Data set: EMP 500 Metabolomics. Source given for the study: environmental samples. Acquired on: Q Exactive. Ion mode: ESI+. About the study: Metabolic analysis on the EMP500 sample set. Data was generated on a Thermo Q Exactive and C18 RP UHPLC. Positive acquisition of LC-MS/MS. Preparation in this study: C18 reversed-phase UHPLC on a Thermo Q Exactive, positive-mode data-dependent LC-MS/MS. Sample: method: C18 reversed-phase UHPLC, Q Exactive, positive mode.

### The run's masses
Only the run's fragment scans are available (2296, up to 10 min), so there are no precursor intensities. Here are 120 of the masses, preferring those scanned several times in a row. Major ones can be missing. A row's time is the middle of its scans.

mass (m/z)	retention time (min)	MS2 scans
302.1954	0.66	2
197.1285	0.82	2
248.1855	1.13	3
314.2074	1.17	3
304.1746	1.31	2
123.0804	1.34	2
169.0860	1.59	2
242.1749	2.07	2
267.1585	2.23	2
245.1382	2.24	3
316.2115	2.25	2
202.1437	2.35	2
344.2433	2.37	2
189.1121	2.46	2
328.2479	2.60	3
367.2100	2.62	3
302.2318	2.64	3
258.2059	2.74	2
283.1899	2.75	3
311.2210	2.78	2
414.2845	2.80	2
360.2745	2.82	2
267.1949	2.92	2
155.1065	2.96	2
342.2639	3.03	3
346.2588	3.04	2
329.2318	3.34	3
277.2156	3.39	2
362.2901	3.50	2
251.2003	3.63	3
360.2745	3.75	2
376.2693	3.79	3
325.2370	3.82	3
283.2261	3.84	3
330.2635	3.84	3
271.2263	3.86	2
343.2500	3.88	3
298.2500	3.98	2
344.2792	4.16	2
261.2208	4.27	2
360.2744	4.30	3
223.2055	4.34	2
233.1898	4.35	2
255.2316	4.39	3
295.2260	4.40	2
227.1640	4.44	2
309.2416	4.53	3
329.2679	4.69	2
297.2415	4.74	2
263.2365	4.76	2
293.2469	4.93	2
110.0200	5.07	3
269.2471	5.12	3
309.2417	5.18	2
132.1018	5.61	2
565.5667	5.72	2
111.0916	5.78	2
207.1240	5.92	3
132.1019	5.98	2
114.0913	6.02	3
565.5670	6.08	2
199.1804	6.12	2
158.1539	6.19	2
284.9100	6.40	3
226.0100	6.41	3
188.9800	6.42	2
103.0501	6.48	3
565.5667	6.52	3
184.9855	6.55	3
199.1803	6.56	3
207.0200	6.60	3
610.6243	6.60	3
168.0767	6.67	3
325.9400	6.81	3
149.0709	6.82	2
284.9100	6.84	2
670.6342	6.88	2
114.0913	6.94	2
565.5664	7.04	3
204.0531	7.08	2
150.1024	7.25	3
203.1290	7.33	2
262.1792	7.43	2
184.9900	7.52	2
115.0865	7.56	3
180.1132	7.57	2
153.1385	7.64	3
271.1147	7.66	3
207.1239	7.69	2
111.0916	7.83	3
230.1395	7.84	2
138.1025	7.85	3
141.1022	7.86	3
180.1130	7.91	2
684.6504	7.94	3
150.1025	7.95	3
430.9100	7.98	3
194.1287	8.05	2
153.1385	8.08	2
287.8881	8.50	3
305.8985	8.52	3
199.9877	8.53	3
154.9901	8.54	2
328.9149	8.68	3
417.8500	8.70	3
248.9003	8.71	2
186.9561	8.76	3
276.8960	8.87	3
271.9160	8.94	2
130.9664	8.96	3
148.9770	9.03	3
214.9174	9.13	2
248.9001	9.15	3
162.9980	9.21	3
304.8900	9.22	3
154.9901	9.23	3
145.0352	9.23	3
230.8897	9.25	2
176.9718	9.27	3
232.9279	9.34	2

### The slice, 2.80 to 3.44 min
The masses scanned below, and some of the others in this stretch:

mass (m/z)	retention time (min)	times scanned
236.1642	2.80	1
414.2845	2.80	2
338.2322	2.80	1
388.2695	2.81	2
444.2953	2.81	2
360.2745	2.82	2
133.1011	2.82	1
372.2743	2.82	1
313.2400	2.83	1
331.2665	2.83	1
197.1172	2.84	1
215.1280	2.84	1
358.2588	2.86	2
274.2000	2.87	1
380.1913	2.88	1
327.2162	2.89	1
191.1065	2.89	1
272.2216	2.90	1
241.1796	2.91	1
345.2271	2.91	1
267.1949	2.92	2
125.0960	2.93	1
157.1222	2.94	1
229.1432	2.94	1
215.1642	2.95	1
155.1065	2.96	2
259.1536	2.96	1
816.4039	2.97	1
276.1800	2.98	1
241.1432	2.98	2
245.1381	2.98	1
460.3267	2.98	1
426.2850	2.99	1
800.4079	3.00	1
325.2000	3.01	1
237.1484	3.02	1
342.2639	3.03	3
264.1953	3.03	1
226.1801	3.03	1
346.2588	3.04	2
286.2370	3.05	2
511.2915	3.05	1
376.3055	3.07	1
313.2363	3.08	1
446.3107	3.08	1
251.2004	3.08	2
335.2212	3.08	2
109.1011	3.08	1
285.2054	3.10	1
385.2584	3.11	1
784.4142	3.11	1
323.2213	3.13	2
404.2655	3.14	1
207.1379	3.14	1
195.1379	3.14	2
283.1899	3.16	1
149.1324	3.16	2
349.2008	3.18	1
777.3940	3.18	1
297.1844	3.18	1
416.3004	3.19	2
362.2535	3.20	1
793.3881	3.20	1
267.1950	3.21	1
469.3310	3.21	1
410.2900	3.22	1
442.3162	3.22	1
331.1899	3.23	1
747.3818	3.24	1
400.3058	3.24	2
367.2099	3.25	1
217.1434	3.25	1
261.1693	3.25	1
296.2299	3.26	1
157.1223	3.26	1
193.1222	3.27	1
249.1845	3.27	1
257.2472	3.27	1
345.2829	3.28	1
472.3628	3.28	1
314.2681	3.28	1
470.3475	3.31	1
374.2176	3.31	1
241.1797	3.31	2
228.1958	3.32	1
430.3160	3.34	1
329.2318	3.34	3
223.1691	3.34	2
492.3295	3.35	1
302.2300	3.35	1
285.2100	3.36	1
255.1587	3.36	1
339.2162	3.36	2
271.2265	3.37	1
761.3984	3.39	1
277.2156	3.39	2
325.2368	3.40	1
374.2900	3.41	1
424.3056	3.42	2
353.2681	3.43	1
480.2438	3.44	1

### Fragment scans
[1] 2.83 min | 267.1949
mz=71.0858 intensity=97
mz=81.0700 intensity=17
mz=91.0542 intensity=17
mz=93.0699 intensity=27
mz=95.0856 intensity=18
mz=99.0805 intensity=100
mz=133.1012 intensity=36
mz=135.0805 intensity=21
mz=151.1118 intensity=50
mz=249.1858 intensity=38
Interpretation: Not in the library, but it fragments like FA 18:2;O offset by -30.0470 = -C2H6. Ion C16H27O3+, neutral C16H26O3. The formula is firmer than the structure.
Peak formulas, by exact mass: 71.0858 = C5H11+; 81.0700 = C6H9+; 91.0542 = C7H7+; 93.0699 = C7H9+; 95.0856 = C7H11+; 99.0805 = C6H11O+; 133.1012 = C10H13+; 135.0805 = C9H11O+; 151.1118 = C10H15O+; 249.1858 = C16H25O2+ (loss of H2O)

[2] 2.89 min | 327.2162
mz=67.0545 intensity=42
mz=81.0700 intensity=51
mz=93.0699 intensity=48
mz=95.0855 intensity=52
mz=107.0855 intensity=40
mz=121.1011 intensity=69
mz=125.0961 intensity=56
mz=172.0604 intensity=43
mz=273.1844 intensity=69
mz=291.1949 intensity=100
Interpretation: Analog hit: FA 18:2;O3 | [M+H-2H2O]+ | delta +34.0055 | +H2O2. That gives C18H31O5+. The scaffold is a hypothesis.
Peak formulas, by exact mass: 67.0545 = C5H7+; 81.0700 = C6H9+; 93.0699 = C7H9+; 95.0855 = C7H11+; 107.0855 = C8H11+; 125.0961 = C8H13O+; 273.1844 = C18H25O2+ (loss of 3 H2O); 291.1949 = C18H27O3+ (loss of 2 H2O)

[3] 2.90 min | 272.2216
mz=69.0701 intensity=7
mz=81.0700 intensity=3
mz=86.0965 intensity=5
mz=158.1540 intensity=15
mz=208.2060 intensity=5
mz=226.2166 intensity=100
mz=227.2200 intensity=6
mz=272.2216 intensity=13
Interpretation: Ion C15H30NO3+, likely [M+H]+ of C15H29NO3; structure open. Likely class: Carboxylic acids and derivatives.
Ranked candidates for C15H29NO3 [M+H]+: CCCCCCCC(=O)CNC(C(=O)O)C(C)CC (in silico) (13%); something else (87%)
Peak formulas, by exact mass: 69.0701 = C5H9+; 86.0965 = C5H12N+; 158.1540 = C9H20NO+; 208.2060 = C14H26N+ (loss of CH2O2 + H2O); 226.2166 = C14H28NO+ (loss of CH2O2); 272.2216 = C15H30NO3+ (precursor)

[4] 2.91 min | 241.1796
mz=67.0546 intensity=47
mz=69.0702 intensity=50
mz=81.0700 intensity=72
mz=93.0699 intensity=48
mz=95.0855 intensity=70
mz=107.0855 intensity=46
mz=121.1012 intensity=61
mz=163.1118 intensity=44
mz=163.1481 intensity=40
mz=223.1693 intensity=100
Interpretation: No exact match. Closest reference: FA 18:2;O ([M+H]+ 297.2424), shifted by -56.0626 (-C4H8). Formula C14H24O3, [M+H]+. The scaffold is a hypothesis.
Peak formulas, by exact mass: 67.0546 = C5H7+; 69.0702 = C5H9+; 81.0700 = C6H9+; 93.0699 = C7H9+; 95.0855 = C7H11+; 107.0855 = C8H11+; 163.1481 = C12H19+ (loss of C2H6O3); 223.1693 = C14H23O2+ (loss of H2O)

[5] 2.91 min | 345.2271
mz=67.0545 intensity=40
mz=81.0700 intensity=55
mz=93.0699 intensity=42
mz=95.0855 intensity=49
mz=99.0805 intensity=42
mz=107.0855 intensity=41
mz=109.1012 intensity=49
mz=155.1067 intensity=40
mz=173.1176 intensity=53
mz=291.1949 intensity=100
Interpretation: The ion is C18H33O6+.
Peak formulas, by exact mass: 67.0545 = C5H7+; 81.0700 = C6H9+; 93.0699 = C7H9+; 95.0855 = C7H11+; 99.0805 = C6H11O+; 107.0855 = C8H11+; 109.1012 = C8H13+; 155.1067 = C9H15O2+; 173.1176 = C9H17O3+; 291.1949 = C18H27O3+ (loss of 3 H2O)

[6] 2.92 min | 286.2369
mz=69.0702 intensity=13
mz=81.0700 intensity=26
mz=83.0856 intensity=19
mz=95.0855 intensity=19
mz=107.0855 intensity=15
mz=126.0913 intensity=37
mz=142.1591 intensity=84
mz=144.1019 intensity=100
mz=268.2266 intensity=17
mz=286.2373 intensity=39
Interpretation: Ion C16H32NO3+, likely [M+H]+ of C16H31NO3; structure open.
Peak formulas, by exact mass: 69.0702 = C5H9+; 81.0700 = C6H9+; 83.0856 = C6H11+; 95.0855 = C7H11+; 107.0855 = C8H11+; 126.0913 = C7H12NO+; 142.1591 = C9H20N+; 144.1019 = C7H14NO2+; 268.2266 = C16H30NO2+ (loss of H2O); 286.2373 = C16H32NO3+ (precursor)

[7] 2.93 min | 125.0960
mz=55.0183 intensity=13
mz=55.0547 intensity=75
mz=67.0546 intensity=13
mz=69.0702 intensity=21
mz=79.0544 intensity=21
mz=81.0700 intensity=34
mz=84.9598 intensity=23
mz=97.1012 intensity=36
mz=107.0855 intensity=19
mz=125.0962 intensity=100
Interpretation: The ion is C8H13O+. May be an in-source fragment.
Peak formulas, by exact mass: 55.0183 = C3H3O+ (loss of C5H10); 55.0547 = C4H7+ (loss of C4H6O); 67.0546 = C5H7+ (loss of C3H6O); 69.0702 = C5H9+ (loss of C3H4O); 79.0544 = C6H7+ (loss of C2H6O); 81.0700 = C6H9+ (loss of C2H4O); 97.1012 = C7H13+ (loss of CO); 107.0855 = C8H11+ (loss of H2O); 125.0962 = C8H13O+ (precursor)

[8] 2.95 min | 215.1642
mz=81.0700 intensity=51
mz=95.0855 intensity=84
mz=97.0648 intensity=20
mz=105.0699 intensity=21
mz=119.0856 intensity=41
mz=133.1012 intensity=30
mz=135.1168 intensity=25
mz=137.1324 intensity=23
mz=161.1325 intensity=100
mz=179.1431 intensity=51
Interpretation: Ion C12H23O3+, likely [M+H]+ of C12H22O3; structure open.
Peak formulas, by exact mass: 81.0700 = C6H9+; 95.0855 = C7H11+; 97.0648 = C6H9O+; 105.0699 = C8H9+; 119.0856 = C9H11+; 133.1012 = C10H13+; 135.1168 = C10H15+; 137.1324 = C10H17+ (loss of C2H6O3); 161.1325 = C12H17+ (loss of 3 H2O); 179.1431 = C12H19O+ (loss of 2 H2O)

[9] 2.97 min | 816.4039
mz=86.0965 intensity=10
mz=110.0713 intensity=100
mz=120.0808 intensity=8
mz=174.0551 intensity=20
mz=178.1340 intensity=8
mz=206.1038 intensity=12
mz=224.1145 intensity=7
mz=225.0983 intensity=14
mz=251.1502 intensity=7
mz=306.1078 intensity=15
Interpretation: Fragments with one fitting formula: 120.0808 C8H10N+, 110.0713 C5H8N3+, 86.0965 C5H12N+. Commonly read as 110.0713 (histidine immonium), though other structures fit. No formula scored well. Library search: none.

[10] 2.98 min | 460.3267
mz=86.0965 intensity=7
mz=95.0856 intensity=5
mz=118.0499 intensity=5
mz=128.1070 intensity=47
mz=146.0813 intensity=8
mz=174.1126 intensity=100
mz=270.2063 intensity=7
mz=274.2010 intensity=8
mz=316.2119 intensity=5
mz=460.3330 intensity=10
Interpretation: Ion formula probably C24H46NO7+. This scan alone may not settle the call.
Peak formulas, by exact mass: 86.0965 = C5H12N+; 95.0856 = C7H11+; 118.0499 = C4H8NO3+; 128.1070 = C7H14NO+; 146.0813 = C6H12NO3+; 174.1126 = C8H16NO3+; 270.2063 = C15H28NO3+; 274.2010 = C14H28NO4+; 316.2119 = C16H30NO5+

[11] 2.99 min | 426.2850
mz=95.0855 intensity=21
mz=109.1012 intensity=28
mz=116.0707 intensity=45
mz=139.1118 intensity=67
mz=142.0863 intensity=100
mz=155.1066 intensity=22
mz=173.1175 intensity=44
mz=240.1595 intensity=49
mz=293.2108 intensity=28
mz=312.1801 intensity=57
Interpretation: Ion formula probably C23H40NO6+.
Peak formulas, by exact mass: 95.0855 = C7H11+; 109.1012 = C8H13+; 116.0707 = C5H10NO2+; 139.1118 = C9H15O+; 142.0863 = C7H12NO2+; 155.1066 = C9H15O2+; 173.1175 = C9H17O3+; 240.1595 = C13H22NO3+; 293.2108 = C18H29O3+; 312.1801 = C16H26NO5+

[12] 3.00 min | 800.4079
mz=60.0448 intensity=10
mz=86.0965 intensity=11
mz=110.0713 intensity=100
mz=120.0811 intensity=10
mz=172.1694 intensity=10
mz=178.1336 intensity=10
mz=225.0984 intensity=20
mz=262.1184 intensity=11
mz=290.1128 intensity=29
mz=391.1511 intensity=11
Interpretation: Fragments with one fitting formula: 120.0811 C8H10N+, 110.0713 C5H8N3+, 86.0965 C5H12N+, 60.0448 C2H6NO+. Commonly read as 110.0713 (histidine immonium), though other structures fit. No formula scored well. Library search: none.

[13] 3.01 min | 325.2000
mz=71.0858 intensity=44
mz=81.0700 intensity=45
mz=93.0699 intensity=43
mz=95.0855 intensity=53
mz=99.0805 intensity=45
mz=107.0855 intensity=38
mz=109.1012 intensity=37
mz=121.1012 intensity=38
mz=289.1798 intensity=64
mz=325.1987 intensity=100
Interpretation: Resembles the [M+H-H2O]+ spectrum of FA 18:2;O3 (m/z 311.2217); the precursor differs by +O -H2. That gives C18H29O5+. Treat the relationship as a lead only.
Peak formulas, by exact mass: 81.0700 = C6H9+; 93.0699 = C7H9+; 95.0855 = C7H11+; 107.0855 = C8H11+; 109.1012 = C8H13+; 289.1798 = C18H25O3+ (loss of 2 H2O); 325.1987 = C18H29O5+ (precursor)

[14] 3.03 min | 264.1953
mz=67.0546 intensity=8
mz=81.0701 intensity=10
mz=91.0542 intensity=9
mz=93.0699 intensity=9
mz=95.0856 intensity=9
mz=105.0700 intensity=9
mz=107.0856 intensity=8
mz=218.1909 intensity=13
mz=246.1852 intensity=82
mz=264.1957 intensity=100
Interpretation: The ion is C16H26NO2+.
Peak formulas, by exact mass: 67.0546 = C5H7+; 81.0701 = C6H9+; 91.0542 = C7H7+; 93.0699 = C7H9+; 95.0856 = C7H11+; 105.0700 = C8H9+; 107.0856 = C8H11+; 218.1909 = C15H24N+ (loss of CH2O2); 246.1852 = C16H24NO+ (loss of H2O); 264.1957 = C16H26NO2+ (precursor)

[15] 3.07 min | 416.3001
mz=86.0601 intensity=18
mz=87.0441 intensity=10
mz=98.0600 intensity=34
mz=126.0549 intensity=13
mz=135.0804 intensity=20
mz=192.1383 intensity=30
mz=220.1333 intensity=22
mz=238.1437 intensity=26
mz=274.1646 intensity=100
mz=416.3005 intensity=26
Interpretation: Ion formula probably C22H42NO6+.
Peak formulas, by exact mass: 86.0601 = C4H8NO+; 87.0441 = C4H7O2+; 98.0600 = C5H8NO+; 126.0549 = C6H8NO2+; 135.0804 = C9H11O+; 192.1383 = C12H18NO+; 220.1333 = C13H18NO2+; 274.1646 = C13H24NO5+; 416.3005 = C22H42NO6+ (precursor)

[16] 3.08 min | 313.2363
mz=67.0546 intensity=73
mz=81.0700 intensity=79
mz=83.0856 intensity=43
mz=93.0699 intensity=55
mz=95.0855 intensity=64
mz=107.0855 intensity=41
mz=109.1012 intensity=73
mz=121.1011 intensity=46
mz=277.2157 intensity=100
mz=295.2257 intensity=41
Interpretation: The ion is C18H33O4+.
Peak formulas, by exact mass: 67.0546 = C5H7+; 81.0700 = C6H9+; 83.0856 = C6H11+; 93.0699 = C7H9+; 95.0855 = C7H11+; 107.0855 = C8H11+; 109.1012 = C8H13+; 277.2157 = C18H29O2+ (loss of 2 H2O); 295.2257 = C18H31O3+ (loss of H2O)

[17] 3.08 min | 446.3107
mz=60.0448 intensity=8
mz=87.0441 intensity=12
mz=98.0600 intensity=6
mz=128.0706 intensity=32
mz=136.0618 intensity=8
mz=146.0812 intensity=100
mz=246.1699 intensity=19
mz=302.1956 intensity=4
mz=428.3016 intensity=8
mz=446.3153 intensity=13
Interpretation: Ion formula probably C23H44NO7+.
Peak formulas, by exact mass: 60.0448 = C2H6NO+; 87.0441 = C4H7O2+; 98.0600 = C5H8NO+; 128.0706 = C6H10NO2+; 146.0812 = C6H12NO3+; 246.1699 = C12H24NO4+; 302.1956 = C15H28NO5+; 428.3016 = C23H42NO6+ (loss of H2O); 446.3153 = C23H44NO7+ (precursor)

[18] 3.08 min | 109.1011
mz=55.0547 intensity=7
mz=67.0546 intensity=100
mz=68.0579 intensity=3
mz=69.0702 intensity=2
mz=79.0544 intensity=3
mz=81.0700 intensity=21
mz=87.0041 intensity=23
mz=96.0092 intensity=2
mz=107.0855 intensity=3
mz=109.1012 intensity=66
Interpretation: The ion is C8H13+.
Peak formulas, by exact mass: 55.0547 = C4H7+ (loss of C4H6); 67.0546 = C5H7+ (loss of C3H6); 81.0700 = C6H9+ (loss of C2H4); 109.1012 = C8H13+ (precursor)

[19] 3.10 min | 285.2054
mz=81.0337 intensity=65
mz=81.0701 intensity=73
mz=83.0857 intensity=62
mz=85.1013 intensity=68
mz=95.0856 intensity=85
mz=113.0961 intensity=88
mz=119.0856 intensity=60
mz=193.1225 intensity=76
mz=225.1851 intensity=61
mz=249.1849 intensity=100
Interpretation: The ion is C16H29O4+.
Peak formulas, by exact mass: 81.0337 = C5H5O+; 81.0701 = C6H9+; 83.0857 = C6H11+; 85.1013 = C6H13+; 95.0856 = C7H11+; 113.0961 = C7H13O+; 119.0856 = C9H11+; 225.1851 = C14H25O2+ (loss of C2H4O2); 249.1849 = C16H25O2+ (loss of 2 H2O)

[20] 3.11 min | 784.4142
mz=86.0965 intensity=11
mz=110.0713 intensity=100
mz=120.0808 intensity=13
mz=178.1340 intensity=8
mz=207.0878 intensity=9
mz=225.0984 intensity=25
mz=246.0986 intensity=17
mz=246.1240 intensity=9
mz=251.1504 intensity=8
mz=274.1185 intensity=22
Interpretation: Ion C41H54N9O7+, likely [M+H]+ of C41H53N9O7; structure open. Likely class: Carboxylic acids and derivatives.
Peak formulas, by exact mass: 86.0965 = C5H12N+; 110.0713 = C5H8N3+; 120.0808 = C8H10N+; 178.1340 = C10H16N3+; 207.0878 = C9H11N4O2+; 225.0984 = C9H13N4O3+; 246.0986 = C11H12N5O2+; 246.1240 = C13H16N3O2+; 251.1504 = C12H19N4O2+; 274.1185 = C14H16N3O3+

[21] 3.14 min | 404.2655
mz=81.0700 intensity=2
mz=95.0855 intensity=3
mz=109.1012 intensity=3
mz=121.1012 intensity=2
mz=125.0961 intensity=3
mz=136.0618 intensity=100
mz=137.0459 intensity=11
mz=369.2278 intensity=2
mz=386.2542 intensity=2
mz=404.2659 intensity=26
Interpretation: Ion C21H34N5O3+, likely [M+H]+ of C21H33N5O3; structure open. Likely class: Imidazopyrimidines.
Ranked candidates for C21H33N5O3 [M+H]+: O=C(O)CCCCCCCCCCCCCCC(=O)Nc1ncnc2nc[nH]c12 (in silico) (20%); something else (80%)
Peak formulas, by exact mass: 136.0618 = C5H6N5+; 137.0459 = C5H5N4O+; 404.2659 = C21H34N5O3+ (precursor)

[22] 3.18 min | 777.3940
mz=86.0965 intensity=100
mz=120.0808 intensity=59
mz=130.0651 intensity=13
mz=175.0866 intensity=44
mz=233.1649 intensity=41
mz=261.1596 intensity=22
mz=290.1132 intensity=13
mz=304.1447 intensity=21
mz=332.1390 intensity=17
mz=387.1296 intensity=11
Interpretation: Fragments with one fitting formula: 130.0651 C9H8N+, 120.0808 C8H10N+, 86.0965 C5H12N+. Commonly read as 120.0808 (phenylalanine immonium), though other structures fit. No formula scored well. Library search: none.

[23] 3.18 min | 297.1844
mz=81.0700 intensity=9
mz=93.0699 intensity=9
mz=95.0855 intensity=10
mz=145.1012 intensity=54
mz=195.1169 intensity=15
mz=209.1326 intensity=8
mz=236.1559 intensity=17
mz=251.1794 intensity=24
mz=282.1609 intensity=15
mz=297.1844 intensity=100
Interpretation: The ion is C20H25O2+. Likely class: Prenol lipids.
Peak formulas, by exact mass: 81.0700 = C6H9+; 93.0699 = C7H9+; 95.0855 = C7H11+; 145.1012 = C11H13+; 195.1169 = C15H15+; 209.1326 = C16H17+ (loss of C4H8O2); 236.1559 = C18H20+•; 251.1794 = C19H23+ (loss of CH2O2); 282.1609 = C19H22O2+•; 297.1844 = C20H25O2+ (precursor)

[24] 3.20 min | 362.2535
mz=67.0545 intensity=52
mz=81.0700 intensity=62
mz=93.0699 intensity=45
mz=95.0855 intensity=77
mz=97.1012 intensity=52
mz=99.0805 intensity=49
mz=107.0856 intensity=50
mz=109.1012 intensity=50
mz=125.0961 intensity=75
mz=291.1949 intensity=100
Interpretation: Ion C18H36NO6+, likely [M+NH4]+ of C18H32O6; structure open.
Peak formulas, by exact mass: 67.0545 = C5H7+; 81.0700 = C6H9+; 93.0699 = C7H9+; 95.0855 = C7H11+; 97.1012 = C7H13+; 99.0805 = C6H11O+; 107.0856 = C8H11+; 109.1012 = C8H13+; 125.0961 = C8H13O+; 291.1949 = C18H27O3+

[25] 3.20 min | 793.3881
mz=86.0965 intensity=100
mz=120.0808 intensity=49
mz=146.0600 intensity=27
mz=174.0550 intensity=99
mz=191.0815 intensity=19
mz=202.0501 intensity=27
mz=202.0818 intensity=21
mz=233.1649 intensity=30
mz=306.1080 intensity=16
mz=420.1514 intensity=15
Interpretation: Fragments with one fitting formula: 120.0808 C8H10N+, 86.0965 C5H12N+. Commonly read as 120.0808 (phenylalanine immonium), though other structures fit. No formula scored well. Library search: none.

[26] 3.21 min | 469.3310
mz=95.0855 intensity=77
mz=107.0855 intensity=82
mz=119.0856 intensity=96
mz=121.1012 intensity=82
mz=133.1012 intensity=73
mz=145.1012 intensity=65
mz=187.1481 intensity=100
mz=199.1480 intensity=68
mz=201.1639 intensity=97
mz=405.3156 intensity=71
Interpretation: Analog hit: Asiatic Acid | CC1CCC2(C(=O)O)CCC3(C)C(=CCC4C5(C)CC(O)C(O)C(C)(CO)C5CCC43C)C2C1C | [M+H-H2O]+ | delta -2.0157 | -H2. That gives C30H45O4+. Treat the relationship as a lead only.
Peak formulas, by exact mass: 95.0855 = C7H11+; 107.0855 = C8H11+; 119.0856 = C9H11+; 133.1012 = C10H13+; 145.1012 = C11H13+; 187.1481 = C14H19+; 199.1480 = C15H19+; 201.1639 = C15H21+; 405.3156 = C29H41O+ (loss of CH2O2 + H2O)

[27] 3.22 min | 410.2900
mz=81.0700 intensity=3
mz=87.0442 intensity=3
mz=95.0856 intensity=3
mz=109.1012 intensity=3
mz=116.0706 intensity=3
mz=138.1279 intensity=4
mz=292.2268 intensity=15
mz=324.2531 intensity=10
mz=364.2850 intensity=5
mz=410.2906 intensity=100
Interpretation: The ion is C23H40NO5+.
Peak formulas, by exact mass: 81.0700 = C6H9+; 87.0442 = C4H7O2+; 95.0856 = C7H11+; 109.1012 = C8H13+; 116.0706 = C5H10NO2+; 138.1279 = C9H16N+; 292.2268 = C18H30NO2+; 324.2531 = C19H34NO3+ (loss of C4H6O2); 364.2850 = C22H38NO3+ (loss of CH2O2); 410.2906 = C23H40NO5+ (precursor)

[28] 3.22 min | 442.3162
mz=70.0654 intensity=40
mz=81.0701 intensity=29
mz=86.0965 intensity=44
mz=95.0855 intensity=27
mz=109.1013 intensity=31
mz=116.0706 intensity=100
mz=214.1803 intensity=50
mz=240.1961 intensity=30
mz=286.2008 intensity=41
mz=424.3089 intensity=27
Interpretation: Ion C24H44NO6+, likely [M+H]+ of C24H43NO6; structure open.
Peak formulas, by exact mass: 70.0654 = C4H8N+; 81.0701 = C6H9+; 86.0965 = C5H12N+; 95.0855 = C7H11+; 109.1013 = C8H13+; 116.0706 = C5H10NO2+; 214.1803 = C12H24NO2+; 240.1961 = C14H26NO2+; 286.2008 = C15H28NO4+

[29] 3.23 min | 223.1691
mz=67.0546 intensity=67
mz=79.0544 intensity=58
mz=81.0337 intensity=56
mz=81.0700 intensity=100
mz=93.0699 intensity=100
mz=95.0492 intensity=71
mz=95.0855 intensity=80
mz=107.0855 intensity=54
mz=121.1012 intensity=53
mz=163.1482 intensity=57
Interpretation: The ion is C14H23O2+.
Peak formulas, by exact mass: 67.0546 = C5H7+; 79.0544 = C6H7+; 81.0337 = C5H5O+; 81.0700 = C6H9+; 93.0699 = C7H9+; 95.0492 = C6H7O+; 95.0855 = C7H11+; 107.0855 = C8H11+; 163.1482 = C12H19+ (loss of C2H4O2)

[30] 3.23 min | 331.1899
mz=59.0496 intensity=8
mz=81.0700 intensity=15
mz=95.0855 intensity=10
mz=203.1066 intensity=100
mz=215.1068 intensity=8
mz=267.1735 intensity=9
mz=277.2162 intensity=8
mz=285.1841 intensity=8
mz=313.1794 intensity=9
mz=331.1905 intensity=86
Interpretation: The ion is C20H27O4+. Likely class: Prenol lipids.
Peak formulas, by exact mass: 59.0496 = C3H7O+; 81.0700 = C6H9+; 95.0855 = C7H11+; 203.1066 = C13H15O2+; 215.1068 = C14H15O2+; 267.1735 = C19H23O+ (loss of CH2O2 + H2O); 285.1841 = C19H25O2+ (loss of CH2O2); 313.1794 = C20H25O3+ (loss of H2O); 331.1905 = C20H27O4+ (precursor)

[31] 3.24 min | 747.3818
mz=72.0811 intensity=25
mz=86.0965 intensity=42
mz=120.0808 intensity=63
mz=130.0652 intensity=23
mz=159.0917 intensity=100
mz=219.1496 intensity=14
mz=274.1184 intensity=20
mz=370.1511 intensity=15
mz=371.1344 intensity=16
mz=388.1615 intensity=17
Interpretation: Ion formula probably C38H51N8O8+. Likely class: Carboxylic acids and derivatives.
Ranked candidates for C38H50N8O8 [M+H]+: CCCC1NC(=O)C(CC(C)C)NC(=O)C(CN)NC(=O)C(Cc2ccccc2)NC(=O)C(Cc2c[nH]c3ccccc23)NC(=O)C(CC(=O)O)NC1=O (8%); CC(C)CC1NC(=O)C(C(C)C)NC(=O)C(CO)NC(=O)C(CC(N)=O)NC(=O)C(Cc2c[nH]c3ccccc23)NC(=O)C(Cc2ccccc2)NC1=O (in silico) (4%); Asperheptatide D, CC1NC(=O)C(Cc2c[nH]c3ccccc23)NC(=O)C(CO)NC(=O)C(C(C)C)NC(=O)C(Cc2ccccc2)NC(=O)C(C(C)C)NC(=O)CNC1=O (4%); something else (84%)
Peak formulas, by exact mass: 72.0811 = C4H10N+; 86.0965 = C5H12N+; 120.0808 = C8H10N+; 130.0652 = C9H8N+; 159.0917 = C10H11N2+; 219.1496 = C13H19N2O+; 274.1184 = C14H16N3O3+; 371.1344 = C18H19N4O5+; 388.1615 = C18H22N5O5+

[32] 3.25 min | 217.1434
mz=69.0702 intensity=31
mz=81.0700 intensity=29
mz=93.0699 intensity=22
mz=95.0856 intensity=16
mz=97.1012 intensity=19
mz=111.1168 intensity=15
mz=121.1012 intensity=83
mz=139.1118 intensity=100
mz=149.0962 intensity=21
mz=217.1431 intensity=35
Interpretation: C11H20O4, seen as [M+H]+. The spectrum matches 10-Methoxy-10-oxodecanoic acid, O=C(O)CCCCCCCCC(=O)OC (MSI level 2). Belongs to Organic acids and derivatives / Hydroxy acids and derivatives.
Peak formulas, by exact mass: 69.0702 = C5H9+; 81.0700 = C6H9+; 93.0699 = C7H9+; 95.0856 = C7H11+; 97.1012 = C7H13+; 111.1168 = C8H15+; 139.1118 = C9H15O+ (loss of C2H6O3); 149.0962 = C10H13O+; 217.1431 = C11H21O4+ (precursor)

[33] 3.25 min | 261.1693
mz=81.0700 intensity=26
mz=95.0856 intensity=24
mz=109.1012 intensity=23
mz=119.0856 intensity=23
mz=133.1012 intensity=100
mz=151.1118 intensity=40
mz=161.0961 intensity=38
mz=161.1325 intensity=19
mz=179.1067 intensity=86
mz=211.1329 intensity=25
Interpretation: Ion C13H25O5+, likely [M+H]+ of C13H24O5; structure open.
Peak formulas, by exact mass: 81.0700 = C6H9+; 95.0856 = C7H11+; 109.1012 = C8H13+; 119.0856 = C9H11+; 133.1012 = C10H13+; 151.1118 = C10H15O+; 161.0961 = C11H13O+; 161.1325 = C12H17+; 179.1067 = C11H15O2+; 211.1329 = C12H19O3+

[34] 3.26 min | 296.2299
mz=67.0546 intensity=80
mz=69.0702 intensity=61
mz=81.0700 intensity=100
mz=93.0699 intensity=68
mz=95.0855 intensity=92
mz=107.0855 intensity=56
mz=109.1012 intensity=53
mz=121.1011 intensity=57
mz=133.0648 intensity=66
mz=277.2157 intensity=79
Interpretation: A weak lead: FA 18:3;O, C18H30O3, [M+H]+. The selected precursor is its M+1 isotope peak.

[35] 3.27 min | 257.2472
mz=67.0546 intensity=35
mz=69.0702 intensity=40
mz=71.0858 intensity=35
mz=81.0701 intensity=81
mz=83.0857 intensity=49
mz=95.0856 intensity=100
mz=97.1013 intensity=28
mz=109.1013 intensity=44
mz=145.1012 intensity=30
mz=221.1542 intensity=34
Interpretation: Ion C16H33O2+, likely [M+H]+ of C16H32O2; structure open.
Peak formulas, by exact mass: 67.0546 = C5H7+; 69.0702 = C5H9+; 71.0858 = C5H11+; 81.0701 = C6H9+; 83.0857 = C6H11+; 95.0856 = C7H11+; 97.1013 = C7H13+; 109.1013 = C8H13+

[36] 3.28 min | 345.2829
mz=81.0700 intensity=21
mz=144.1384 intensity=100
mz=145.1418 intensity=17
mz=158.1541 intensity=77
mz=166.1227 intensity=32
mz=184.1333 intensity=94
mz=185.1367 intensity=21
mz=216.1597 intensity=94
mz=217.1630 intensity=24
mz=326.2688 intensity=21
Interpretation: Fragments with one fitting formula: 144.1384 C8H18NO+, 81.0700 C6H9+. No formula scored well. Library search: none.

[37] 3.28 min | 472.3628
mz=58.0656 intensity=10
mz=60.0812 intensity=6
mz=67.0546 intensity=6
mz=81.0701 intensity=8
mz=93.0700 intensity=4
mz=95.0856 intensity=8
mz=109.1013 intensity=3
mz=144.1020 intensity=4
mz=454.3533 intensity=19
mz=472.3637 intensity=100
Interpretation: Ion formula probably C26H50NO6+. Another ion of the same compound would help confirm this.
Peak formulas, by exact mass: 58.0656 = C3H8N+; 60.0812 = C3H10N+; 67.0546 = C5H7+; 81.0701 = C6H9+; 93.0700 = C7H9+; 95.0856 = C7H11+; 109.1013 = C8H13+; 144.1020 = C7H14NO2+; 454.3533 = C26H48NO5+ (loss of H2O); 472.3637 = C26H50NO6+ (precursor)

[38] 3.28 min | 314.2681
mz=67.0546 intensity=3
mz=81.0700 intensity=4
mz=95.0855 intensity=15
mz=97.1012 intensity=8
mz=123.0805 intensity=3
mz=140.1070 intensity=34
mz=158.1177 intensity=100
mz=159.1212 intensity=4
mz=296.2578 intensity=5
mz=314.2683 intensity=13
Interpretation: Ion C18H36NO3+, likely [M+H]+ of C18H35NO3; structure open.
Peak formulas, by exact mass: 81.0700 = C6H9+; 95.0855 = C7H11+; 97.1012 = C7H13+; 140.1070 = C8H14NO+; 158.1177 = C8H16NO2+; 296.2578 = C18H34NO2+ (loss of H2O); 314.2683 = C18H36NO3+ (precursor)

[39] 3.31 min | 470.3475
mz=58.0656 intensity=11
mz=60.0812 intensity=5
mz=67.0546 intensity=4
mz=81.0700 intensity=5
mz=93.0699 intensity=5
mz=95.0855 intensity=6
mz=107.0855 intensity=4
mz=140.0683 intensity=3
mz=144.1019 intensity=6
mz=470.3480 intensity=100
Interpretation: [M+H]+ of LDGTS 16:2, C26H47NO6 (rule-based lipid annotation).
Peak formulas, by exact mass: 58.0656 = C3H8N+; 67.0546 = C5H7+; 81.0700 = C6H9+; 93.0699 = C7H9+; 95.0855 = C7H11+; 107.0855 = C8H11+; 144.1019 = C7H14NO2+; 470.3480 = C26H48NO6+ (precursor)

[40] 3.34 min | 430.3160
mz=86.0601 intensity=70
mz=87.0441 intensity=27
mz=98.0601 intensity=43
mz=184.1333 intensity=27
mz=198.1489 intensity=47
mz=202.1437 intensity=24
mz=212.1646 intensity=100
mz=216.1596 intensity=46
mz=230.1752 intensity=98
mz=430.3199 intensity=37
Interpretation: Ion formula probably C23H44NO6+.
Peak formulas, by exact mass: 86.0601 = C4H8NO+; 87.0441 = C4H7O2+; 98.0601 = C5H8NO+; 184.1333 = C10H18NO2+; 198.1489 = C11H20NO2+; 202.1437 = C10H20NO3+; 212.1646 = C12H22NO2+; 216.1596 = C11H22NO3+; 230.1752 = C12H24NO3+; 430.3199 = C23H44NO6+ (precursor)

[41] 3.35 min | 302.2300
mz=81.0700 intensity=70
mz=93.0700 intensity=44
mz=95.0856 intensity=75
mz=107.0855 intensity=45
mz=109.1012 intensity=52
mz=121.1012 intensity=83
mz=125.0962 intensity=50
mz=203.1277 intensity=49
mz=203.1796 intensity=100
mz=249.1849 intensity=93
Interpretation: Fragments with one fitting formula: 95.0856 C7H11+, 93.0700 C7H9+, 81.0700 C6H9+. No formula scored well. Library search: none.

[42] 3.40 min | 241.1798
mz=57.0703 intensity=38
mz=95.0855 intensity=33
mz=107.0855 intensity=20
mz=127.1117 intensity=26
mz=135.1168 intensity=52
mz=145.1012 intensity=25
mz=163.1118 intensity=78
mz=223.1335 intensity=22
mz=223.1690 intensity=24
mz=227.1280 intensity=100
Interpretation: The ion is C14H25O3+.
Peak formulas, by exact mass: 57.0703 = C4H9+; 95.0855 = C7H11+; 107.0855 = C8H11+; 127.1117 = C8H15O+; 135.1168 = C10H15+; 145.1012 = C11H13+; 163.1118 = C11H15O+; 223.1690 = C14H23O2+ (loss of H2O)

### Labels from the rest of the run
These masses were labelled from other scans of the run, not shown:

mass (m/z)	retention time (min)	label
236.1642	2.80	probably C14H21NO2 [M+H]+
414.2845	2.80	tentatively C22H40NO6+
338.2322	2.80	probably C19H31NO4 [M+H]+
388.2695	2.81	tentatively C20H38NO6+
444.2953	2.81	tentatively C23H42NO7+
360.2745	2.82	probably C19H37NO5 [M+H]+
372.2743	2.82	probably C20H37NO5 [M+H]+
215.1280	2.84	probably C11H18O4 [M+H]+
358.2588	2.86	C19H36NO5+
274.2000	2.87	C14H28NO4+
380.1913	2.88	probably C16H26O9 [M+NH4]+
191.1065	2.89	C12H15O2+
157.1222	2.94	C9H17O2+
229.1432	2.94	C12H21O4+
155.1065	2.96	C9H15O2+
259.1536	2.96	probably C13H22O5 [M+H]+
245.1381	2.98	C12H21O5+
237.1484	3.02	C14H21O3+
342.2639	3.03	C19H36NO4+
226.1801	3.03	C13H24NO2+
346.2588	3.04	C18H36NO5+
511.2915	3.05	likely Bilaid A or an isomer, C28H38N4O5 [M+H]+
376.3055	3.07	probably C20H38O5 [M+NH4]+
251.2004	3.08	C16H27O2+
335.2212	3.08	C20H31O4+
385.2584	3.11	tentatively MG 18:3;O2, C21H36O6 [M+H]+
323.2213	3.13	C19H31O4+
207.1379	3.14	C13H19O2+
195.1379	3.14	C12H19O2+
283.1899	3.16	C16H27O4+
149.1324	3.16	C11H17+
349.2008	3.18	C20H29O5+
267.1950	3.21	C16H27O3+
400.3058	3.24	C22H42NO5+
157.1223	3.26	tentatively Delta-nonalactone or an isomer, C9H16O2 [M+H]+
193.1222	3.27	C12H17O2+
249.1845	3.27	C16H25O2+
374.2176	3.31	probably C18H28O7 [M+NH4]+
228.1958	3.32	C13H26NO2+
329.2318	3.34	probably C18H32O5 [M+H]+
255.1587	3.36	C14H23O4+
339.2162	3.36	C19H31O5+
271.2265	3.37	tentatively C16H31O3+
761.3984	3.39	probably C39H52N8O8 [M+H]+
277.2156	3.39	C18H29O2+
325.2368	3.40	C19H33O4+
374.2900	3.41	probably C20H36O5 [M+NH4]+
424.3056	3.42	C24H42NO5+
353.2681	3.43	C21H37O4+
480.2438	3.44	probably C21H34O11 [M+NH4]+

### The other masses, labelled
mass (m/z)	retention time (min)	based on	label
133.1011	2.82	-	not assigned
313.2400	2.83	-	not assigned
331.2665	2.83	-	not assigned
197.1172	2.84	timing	probably [M+H-H2O]+ of the molecule that gives 215.1280 (C11H18O4)
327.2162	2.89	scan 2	C18H31O5+
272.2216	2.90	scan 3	probably C15H29NO3 [M+H]+
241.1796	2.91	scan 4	probably C14H24O3 [M+H]+
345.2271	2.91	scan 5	C18H33O6+
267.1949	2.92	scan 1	C16H27O3+
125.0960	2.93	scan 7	C8H13O+
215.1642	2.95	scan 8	probably C12H22O3 [M+H]+
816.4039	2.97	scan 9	not assigned
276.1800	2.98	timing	probably [M+NH4]+ of the molecule that gives 259.1536 (C13H22O5)
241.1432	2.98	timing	probably [M+H-H2O]+ of the molecule that gives 259.1536 (C13H22O5)
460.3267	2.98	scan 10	tentatively C24H46NO7+
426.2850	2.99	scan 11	tentatively C23H40NO6+
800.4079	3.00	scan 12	not assigned
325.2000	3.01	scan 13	C18H29O5+
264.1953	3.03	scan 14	C16H26NO2+
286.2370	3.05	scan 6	probably C16H31NO3 [M+H]+
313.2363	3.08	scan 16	C18H33O4+
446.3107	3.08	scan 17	tentatively C23H44NO7+
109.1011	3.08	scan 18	C8H13+
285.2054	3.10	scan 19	C16H29O4+
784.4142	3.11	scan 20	probably C41H53N9O7 [M+H]+
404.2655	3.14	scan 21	probably C21H33N5O3 [M+H]+
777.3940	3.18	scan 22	not assigned
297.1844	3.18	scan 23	C20H25O2+
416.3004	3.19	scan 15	tentatively C22H42NO6+
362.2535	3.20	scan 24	probably C18H32O6 [M+NH4]+
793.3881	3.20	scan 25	not assigned
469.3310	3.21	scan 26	C30H45O4+
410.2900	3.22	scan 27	C23H40NO5+
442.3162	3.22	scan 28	probably C24H43NO6 [M+H]+
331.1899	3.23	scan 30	C20H27O4+
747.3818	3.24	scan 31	tentatively C38H51N8O8+
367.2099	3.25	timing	probably [M+Na]+ of the molecule that gives 362.2535 (C18H32O6)
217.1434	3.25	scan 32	putatively 10-Methoxy-10-oxodecanoic acid, C11H20O4 [M+H]+, usually a lab contaminant
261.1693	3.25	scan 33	probably C13H24O5 [M+H]+
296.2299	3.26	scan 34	perhaps an isotope peak of C18H31O3+
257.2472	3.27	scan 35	probably C16H32O2 [M+H]+
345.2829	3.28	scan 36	not assigned
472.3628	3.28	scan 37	tentatively C26H50NO6+
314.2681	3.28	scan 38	probably C18H35NO3 [M+H]+
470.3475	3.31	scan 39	LDGTS 16:2, C26H47NO6 [M+H]+
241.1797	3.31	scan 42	C14H25O3+
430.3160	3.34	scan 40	tentatively C23H44NO6+
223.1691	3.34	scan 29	C14H23O2+
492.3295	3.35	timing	probably [M+Na]+ of the molecule that gives 470.3475 (LDGTS 16:2)
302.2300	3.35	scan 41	not assigned
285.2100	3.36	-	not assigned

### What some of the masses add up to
- At 2.84 min, 2 masses probably come from one molecule, C11H18O4: 215.1280 [M+H]+ and 197.1172 [M+H-H2O]+.
- At 2.96 min, 3 masses probably come from one molecule, C13H22O5: 259.1536 [M+H]+, 276.1800 [M+NH4]+ and 241.1432 [M+H-H2O]+.
- At 3.20 min, 2 masses probably come from one molecule, C18H32O6: 362.2535 [M+NH4]+ and 367.2099 [M+Na]+.
- At 3.31 min, 2 masses probably come from one molecule, LDGTS 16:2 (C26H47NO6): 470.3475 [M+H]+ and 492.3295 [M+Na]+.